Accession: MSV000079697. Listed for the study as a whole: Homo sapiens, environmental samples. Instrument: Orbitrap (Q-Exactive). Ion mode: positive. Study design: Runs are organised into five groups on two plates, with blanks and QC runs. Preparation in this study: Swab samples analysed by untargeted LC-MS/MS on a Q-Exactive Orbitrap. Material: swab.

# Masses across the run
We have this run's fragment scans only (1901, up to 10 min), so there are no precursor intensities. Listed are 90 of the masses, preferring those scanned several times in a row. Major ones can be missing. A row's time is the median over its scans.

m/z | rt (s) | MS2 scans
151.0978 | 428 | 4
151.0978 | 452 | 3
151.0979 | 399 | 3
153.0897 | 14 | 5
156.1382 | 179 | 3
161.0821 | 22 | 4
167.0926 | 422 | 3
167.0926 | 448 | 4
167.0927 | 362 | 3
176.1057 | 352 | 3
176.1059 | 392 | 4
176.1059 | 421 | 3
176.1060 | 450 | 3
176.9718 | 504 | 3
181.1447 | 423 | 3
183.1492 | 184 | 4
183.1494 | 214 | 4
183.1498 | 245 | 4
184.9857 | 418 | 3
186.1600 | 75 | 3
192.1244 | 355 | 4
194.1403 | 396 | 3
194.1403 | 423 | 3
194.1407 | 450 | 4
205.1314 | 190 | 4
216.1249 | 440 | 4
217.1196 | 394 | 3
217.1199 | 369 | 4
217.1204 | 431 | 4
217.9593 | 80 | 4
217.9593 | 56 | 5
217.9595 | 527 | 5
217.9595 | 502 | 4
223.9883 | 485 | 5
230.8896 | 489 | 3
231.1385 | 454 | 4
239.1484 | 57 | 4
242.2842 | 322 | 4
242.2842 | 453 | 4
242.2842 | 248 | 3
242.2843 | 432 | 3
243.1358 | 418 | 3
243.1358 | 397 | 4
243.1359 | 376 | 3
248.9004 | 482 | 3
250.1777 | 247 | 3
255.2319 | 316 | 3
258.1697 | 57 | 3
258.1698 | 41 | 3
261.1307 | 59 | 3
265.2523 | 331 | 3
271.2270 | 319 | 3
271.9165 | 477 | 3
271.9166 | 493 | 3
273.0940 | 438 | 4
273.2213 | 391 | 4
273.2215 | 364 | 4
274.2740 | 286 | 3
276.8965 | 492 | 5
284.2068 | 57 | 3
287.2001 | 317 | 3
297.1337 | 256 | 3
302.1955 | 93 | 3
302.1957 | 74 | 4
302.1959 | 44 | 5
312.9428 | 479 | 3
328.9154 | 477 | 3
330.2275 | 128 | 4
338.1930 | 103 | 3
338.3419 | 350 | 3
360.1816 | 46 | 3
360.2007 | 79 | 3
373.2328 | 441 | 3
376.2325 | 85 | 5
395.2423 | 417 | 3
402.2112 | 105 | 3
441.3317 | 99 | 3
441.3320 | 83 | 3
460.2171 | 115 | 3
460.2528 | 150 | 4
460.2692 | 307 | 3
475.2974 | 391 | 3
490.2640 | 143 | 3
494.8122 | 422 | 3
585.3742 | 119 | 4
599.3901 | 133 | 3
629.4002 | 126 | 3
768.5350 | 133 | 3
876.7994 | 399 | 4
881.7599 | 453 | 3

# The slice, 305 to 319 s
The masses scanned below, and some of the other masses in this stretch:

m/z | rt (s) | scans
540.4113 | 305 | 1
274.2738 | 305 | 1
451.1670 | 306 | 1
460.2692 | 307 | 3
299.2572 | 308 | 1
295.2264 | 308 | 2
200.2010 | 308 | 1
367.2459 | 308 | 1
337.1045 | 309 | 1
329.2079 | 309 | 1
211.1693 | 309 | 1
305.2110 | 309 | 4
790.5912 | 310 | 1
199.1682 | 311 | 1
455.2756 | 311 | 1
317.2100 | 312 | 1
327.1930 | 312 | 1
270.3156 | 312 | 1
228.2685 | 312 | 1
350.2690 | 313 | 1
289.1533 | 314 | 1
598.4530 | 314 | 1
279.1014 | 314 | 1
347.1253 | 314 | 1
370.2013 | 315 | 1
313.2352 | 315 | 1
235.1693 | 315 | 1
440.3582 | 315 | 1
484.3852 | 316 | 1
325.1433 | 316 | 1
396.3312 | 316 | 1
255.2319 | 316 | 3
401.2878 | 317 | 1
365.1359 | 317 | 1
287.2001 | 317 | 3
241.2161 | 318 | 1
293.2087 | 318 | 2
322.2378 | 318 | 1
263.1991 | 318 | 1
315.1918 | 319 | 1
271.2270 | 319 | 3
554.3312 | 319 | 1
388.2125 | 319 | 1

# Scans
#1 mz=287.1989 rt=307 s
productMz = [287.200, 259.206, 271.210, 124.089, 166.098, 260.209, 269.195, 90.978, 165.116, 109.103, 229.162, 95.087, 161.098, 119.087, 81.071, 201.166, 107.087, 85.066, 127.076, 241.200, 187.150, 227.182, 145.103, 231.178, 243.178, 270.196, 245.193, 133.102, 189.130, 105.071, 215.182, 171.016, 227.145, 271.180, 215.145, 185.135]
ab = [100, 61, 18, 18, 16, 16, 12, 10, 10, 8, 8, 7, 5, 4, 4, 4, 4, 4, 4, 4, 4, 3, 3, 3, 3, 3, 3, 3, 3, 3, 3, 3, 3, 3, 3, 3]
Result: Precursor loses CO to 259.206.

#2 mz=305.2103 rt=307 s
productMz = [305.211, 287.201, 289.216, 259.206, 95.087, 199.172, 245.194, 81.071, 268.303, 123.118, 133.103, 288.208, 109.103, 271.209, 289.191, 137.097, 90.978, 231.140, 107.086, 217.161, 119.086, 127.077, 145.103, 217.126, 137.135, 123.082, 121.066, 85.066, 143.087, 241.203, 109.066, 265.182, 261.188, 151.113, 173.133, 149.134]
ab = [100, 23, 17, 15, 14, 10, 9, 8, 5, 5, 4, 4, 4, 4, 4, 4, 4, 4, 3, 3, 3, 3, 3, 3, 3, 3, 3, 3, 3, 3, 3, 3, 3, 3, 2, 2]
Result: Tentative composition C19H29O3+.

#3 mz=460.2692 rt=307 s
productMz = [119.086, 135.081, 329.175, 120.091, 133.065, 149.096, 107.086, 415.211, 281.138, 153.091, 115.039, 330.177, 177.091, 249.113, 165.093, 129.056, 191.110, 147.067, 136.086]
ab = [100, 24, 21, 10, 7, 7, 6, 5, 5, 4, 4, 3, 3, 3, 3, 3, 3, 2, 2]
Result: Tentative composition C26H38NO6+. A better scan would help confirm this.
Fragment ions:
  m/z 153.091 C9H13O2+
  m/z 149.096 C10H13O+
  m/z 135.081 C9H11O+
  m/z 133.065 C9H9O+
  m/z 119.086 C9H11+
  m/z 107.086 C8H11+

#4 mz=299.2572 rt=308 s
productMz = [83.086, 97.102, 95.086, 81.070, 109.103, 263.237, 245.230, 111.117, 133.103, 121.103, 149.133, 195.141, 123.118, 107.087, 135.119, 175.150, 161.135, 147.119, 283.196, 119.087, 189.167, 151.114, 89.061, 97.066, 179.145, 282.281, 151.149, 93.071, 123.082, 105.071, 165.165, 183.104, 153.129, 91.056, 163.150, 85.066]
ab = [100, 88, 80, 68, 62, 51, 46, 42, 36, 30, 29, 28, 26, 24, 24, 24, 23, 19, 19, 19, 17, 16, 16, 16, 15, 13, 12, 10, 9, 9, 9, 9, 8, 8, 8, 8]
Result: Ion formula C18H35O3+; adduct and structure open. A better scan would help confirm this.

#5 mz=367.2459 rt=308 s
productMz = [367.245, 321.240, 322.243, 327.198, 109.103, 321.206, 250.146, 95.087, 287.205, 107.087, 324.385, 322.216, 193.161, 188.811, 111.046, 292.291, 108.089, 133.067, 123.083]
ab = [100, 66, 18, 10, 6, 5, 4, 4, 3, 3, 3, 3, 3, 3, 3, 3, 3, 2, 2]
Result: [M+Na]+ of C19H36O5; probably bempedoic acid, CC(C)(CCCCCC(O)CCCCCC(C)(C)C(=O)O)C(=O)O or a near isomer. A better scan would help confirm this.
Fragment ions:
  m/z 367.245 C19H36NaO5+ (precursor)
  m/z 321.240 C18H34NaO3+

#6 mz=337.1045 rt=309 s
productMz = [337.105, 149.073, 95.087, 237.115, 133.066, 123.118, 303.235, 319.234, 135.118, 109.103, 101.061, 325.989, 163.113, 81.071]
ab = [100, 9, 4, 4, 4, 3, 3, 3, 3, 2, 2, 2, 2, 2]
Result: Tentative composition C18H18NaO5+. A better scan would help confirm this.

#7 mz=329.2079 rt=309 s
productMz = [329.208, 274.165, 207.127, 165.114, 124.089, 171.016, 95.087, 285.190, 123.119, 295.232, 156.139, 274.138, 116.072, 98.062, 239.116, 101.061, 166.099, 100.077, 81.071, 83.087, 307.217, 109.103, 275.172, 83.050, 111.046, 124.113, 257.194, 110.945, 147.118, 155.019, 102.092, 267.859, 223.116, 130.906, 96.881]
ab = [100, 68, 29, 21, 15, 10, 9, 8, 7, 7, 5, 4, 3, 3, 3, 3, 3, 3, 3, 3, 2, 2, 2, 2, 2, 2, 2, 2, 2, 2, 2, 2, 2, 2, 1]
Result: Ion formula C19H30NaO3+; adduct and structure open. Another ion of the same compound would help confirm this.

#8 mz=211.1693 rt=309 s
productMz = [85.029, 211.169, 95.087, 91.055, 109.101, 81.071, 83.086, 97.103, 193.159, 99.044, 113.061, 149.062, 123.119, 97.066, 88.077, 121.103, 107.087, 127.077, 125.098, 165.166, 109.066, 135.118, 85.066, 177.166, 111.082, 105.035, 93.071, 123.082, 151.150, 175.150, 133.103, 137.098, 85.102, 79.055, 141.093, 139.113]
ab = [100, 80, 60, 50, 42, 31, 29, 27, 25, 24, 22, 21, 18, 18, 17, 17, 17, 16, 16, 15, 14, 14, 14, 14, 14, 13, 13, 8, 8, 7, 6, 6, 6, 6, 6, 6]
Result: Ion formula C13H23O2+; adduct and structure open. A better scan would help confirm this.

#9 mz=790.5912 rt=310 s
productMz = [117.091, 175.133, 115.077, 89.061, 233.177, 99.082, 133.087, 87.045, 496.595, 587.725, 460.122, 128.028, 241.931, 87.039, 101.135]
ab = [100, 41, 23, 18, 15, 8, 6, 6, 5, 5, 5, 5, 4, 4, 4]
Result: C39H84NO14+; most likely C39H80O14 as [M+NH4]+. No structure assigned. A better scan would help confirm this.
Fragment ions:
  m/z 175.133 C9H19O3+
  m/z 133.087 C6H13O3+
  m/z 117.091 C6H13O2+
  m/z 99.082 C6H11O+
  m/z 87.045 C4H7O2+
Structure candidates for C39H80O14 [M+NH4]+, most likely first:
  CCCCCCCCCCCCCOCCOCCOCCOCCOCCOCCOCCOCCOCCOCCOCCOCCOCCO (0.32)
  CC(C)CCCCCCCCCCOCCOCCOCCOCCOCCOCCOCCOCCOCCOCCOCCOCCOCCO (0.04)
  none of these (0.64)

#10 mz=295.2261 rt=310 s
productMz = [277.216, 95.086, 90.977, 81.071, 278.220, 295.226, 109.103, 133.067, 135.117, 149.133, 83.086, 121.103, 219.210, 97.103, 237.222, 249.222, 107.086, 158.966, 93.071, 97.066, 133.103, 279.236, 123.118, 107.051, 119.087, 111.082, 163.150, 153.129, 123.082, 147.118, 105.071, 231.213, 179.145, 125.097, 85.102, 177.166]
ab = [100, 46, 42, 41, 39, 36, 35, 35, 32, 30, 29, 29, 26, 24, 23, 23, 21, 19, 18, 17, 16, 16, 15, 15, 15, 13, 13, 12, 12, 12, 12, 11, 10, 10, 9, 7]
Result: Ion formula C18H31O3+; adduct and structure open.

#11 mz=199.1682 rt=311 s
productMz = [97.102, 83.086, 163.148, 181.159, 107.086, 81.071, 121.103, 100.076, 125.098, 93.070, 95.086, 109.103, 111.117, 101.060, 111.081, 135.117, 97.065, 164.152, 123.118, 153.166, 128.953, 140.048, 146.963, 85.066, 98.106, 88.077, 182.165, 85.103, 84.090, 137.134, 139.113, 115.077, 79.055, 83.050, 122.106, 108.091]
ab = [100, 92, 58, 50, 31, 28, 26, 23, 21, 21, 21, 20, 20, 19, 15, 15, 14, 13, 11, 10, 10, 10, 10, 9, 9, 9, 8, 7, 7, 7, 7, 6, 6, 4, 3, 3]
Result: C12H23O2+; most likely C12H22O2 as [M+H]+. No structure assigned.
Fragment ions:
  m/z 181.159 C12H21O+
  m/z 163.148 C12H19+
  m/z 135.117 C10H15+
  m/z 115.077 C6H11O2+
  m/z 111.117 C8H15+
  m/z 111.081 C7H11O+
  m/z 107.086 C8H11+
  m/z 101.060 C5H9O2+
  m/z 97.102 C7H13+
  m/z 97.065 C6H9O+
  m/z 95.086 C7H11+
  m/z 93.070 C7H9+
  m/z 83.086 C6H11+
  m/z 79.055 C6H7+

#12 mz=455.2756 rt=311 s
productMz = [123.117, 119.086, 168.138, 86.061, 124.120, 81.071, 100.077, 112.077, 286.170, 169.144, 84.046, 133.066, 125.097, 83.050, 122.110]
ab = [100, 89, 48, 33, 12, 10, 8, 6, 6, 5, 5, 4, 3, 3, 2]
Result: Low-mass fragments fit 168.138 C10H18NO+, 123.117 C9H15+, 119.086 C9H11+. Ranked ion formulas (unconfirmed): C23H39N2O7+ 0.08.

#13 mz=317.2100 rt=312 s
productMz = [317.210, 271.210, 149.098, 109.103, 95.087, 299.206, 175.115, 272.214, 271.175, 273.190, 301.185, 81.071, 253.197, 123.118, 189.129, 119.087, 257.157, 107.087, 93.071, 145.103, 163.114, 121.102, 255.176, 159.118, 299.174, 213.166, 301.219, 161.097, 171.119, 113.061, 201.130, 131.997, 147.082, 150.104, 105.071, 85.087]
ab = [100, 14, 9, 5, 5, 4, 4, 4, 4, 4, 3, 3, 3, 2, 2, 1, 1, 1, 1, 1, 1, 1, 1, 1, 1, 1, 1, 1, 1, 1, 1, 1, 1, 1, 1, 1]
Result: Ion formula C20H29O3+; adduct and structure open. A better scan would help confirm this.

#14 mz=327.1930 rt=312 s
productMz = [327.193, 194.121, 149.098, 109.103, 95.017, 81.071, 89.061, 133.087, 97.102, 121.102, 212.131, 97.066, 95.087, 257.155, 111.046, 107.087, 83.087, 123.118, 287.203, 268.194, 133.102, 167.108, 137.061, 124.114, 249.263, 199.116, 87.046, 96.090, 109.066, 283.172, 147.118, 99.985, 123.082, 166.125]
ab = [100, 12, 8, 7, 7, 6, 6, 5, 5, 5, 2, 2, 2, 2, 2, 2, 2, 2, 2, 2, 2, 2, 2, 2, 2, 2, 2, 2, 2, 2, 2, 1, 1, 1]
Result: Tentative composition C19H28NaO3+. Another ion of the same compound would help confirm this.

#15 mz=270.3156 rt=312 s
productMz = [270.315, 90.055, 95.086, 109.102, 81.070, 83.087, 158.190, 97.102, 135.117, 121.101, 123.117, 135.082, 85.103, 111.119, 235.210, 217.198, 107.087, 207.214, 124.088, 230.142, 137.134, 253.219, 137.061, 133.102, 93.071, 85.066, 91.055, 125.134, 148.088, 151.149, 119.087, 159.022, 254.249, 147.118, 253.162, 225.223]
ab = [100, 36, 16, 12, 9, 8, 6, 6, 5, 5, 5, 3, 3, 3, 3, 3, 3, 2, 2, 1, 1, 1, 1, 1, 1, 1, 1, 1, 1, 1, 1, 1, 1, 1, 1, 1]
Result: Ion formula C18H40N+; adduct and structure open. A better scan would help confirm this.

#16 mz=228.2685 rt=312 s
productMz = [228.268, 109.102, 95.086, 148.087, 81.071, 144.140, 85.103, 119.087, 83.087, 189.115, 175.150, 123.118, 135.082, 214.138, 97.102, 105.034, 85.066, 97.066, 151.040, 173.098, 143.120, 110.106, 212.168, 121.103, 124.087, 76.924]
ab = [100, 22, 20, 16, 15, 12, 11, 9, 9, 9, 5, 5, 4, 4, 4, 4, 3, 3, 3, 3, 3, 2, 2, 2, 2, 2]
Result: Ion formula C15H34N+; adduct and structure open.

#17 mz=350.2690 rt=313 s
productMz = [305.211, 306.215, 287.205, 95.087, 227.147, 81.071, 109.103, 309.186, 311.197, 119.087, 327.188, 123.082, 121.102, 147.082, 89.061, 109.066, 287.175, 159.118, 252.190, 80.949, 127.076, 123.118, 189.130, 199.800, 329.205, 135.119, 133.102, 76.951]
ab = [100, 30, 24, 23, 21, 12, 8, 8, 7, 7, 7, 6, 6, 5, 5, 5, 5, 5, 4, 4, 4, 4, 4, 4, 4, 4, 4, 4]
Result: Tentative composition C21H36NO3+.

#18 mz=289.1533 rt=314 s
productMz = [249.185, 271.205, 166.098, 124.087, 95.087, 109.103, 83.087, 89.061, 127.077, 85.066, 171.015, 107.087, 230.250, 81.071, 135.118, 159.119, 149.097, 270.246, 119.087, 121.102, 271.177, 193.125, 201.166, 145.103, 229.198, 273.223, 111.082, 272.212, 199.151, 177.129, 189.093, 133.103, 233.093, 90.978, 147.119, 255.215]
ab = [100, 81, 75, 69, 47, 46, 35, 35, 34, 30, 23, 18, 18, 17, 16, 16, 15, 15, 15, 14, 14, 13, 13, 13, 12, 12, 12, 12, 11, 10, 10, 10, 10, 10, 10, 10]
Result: Tentative composition C12H27NaO4P+. The call may need more than this one scan.

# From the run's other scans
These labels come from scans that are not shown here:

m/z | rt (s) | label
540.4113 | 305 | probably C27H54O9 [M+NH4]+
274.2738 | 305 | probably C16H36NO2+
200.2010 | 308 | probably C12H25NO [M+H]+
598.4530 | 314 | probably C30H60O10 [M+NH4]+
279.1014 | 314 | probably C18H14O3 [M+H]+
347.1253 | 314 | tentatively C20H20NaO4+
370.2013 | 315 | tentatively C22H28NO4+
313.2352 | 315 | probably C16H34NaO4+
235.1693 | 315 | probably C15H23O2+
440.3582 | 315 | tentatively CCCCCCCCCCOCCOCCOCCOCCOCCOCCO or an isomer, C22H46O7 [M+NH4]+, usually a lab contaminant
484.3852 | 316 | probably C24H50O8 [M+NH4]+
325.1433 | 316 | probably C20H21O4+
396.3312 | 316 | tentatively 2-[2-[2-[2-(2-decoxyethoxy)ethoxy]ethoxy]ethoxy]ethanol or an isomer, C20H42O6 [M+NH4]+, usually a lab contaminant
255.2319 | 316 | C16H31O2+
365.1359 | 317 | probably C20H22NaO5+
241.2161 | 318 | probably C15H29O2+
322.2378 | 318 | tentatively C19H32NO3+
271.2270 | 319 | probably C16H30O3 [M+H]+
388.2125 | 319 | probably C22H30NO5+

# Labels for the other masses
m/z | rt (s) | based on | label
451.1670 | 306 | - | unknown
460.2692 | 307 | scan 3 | tentatively C26H38NO6+
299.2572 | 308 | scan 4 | probably C18H35O3+
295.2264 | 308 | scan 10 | probably C18H31O3+
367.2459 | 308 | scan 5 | likely bempedoic acid or an isomer, C19H36O5 [M+Na]+
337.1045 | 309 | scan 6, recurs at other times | tentatively C18H18NaO5+ (perhaps background, or a peak's tail)
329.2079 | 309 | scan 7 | probably C19H30NaO3+
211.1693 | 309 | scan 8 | probably C13H23O2+
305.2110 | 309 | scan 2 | tentatively C19H29O3+
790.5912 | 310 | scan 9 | probably C39H80O14 [M+NH4]+
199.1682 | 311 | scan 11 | probably C12H22O2 [M+H]+
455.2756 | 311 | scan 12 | unknown
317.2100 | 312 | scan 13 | probably C20H29O3+
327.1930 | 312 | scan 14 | tentatively C19H28NaO3+
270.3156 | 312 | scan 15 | probably C18H40N+
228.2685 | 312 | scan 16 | probably C15H34N+
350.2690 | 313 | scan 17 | tentatively C21H36NO3+
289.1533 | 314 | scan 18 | tentatively C12H27NaO4P+
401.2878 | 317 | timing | probably [M+Na]+ of the molecule that gives 396.3312 (C20H42O6), usually a lab contaminant
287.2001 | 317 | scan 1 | unknown
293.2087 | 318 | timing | probably [M+Na]+ of the molecule that gives 271.2270 (C16H30O3)
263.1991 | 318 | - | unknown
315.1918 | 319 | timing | probably [M+2Na-H]+ of the molecule that gives 271.2270 (C16H30O3)
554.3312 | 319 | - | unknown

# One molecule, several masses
- At 316 s, 2 masses probably come from one molecule, tentatively 2-[2-[2-[2-(2-decoxyethoxy)ethoxy]ethoxy]ethoxy]ethanol or an isomer (C20H42O6), usually a lab contaminant: 396.3312 [M+NH4]+ and 401.2878 [M+Na]+.
- At 319 s, 3 masses probably come from one molecule, C16H30O3: 271.2270 [M+H]+, 293.2087 [M+Na]+ and 315.1918 [M+2Na-H]+.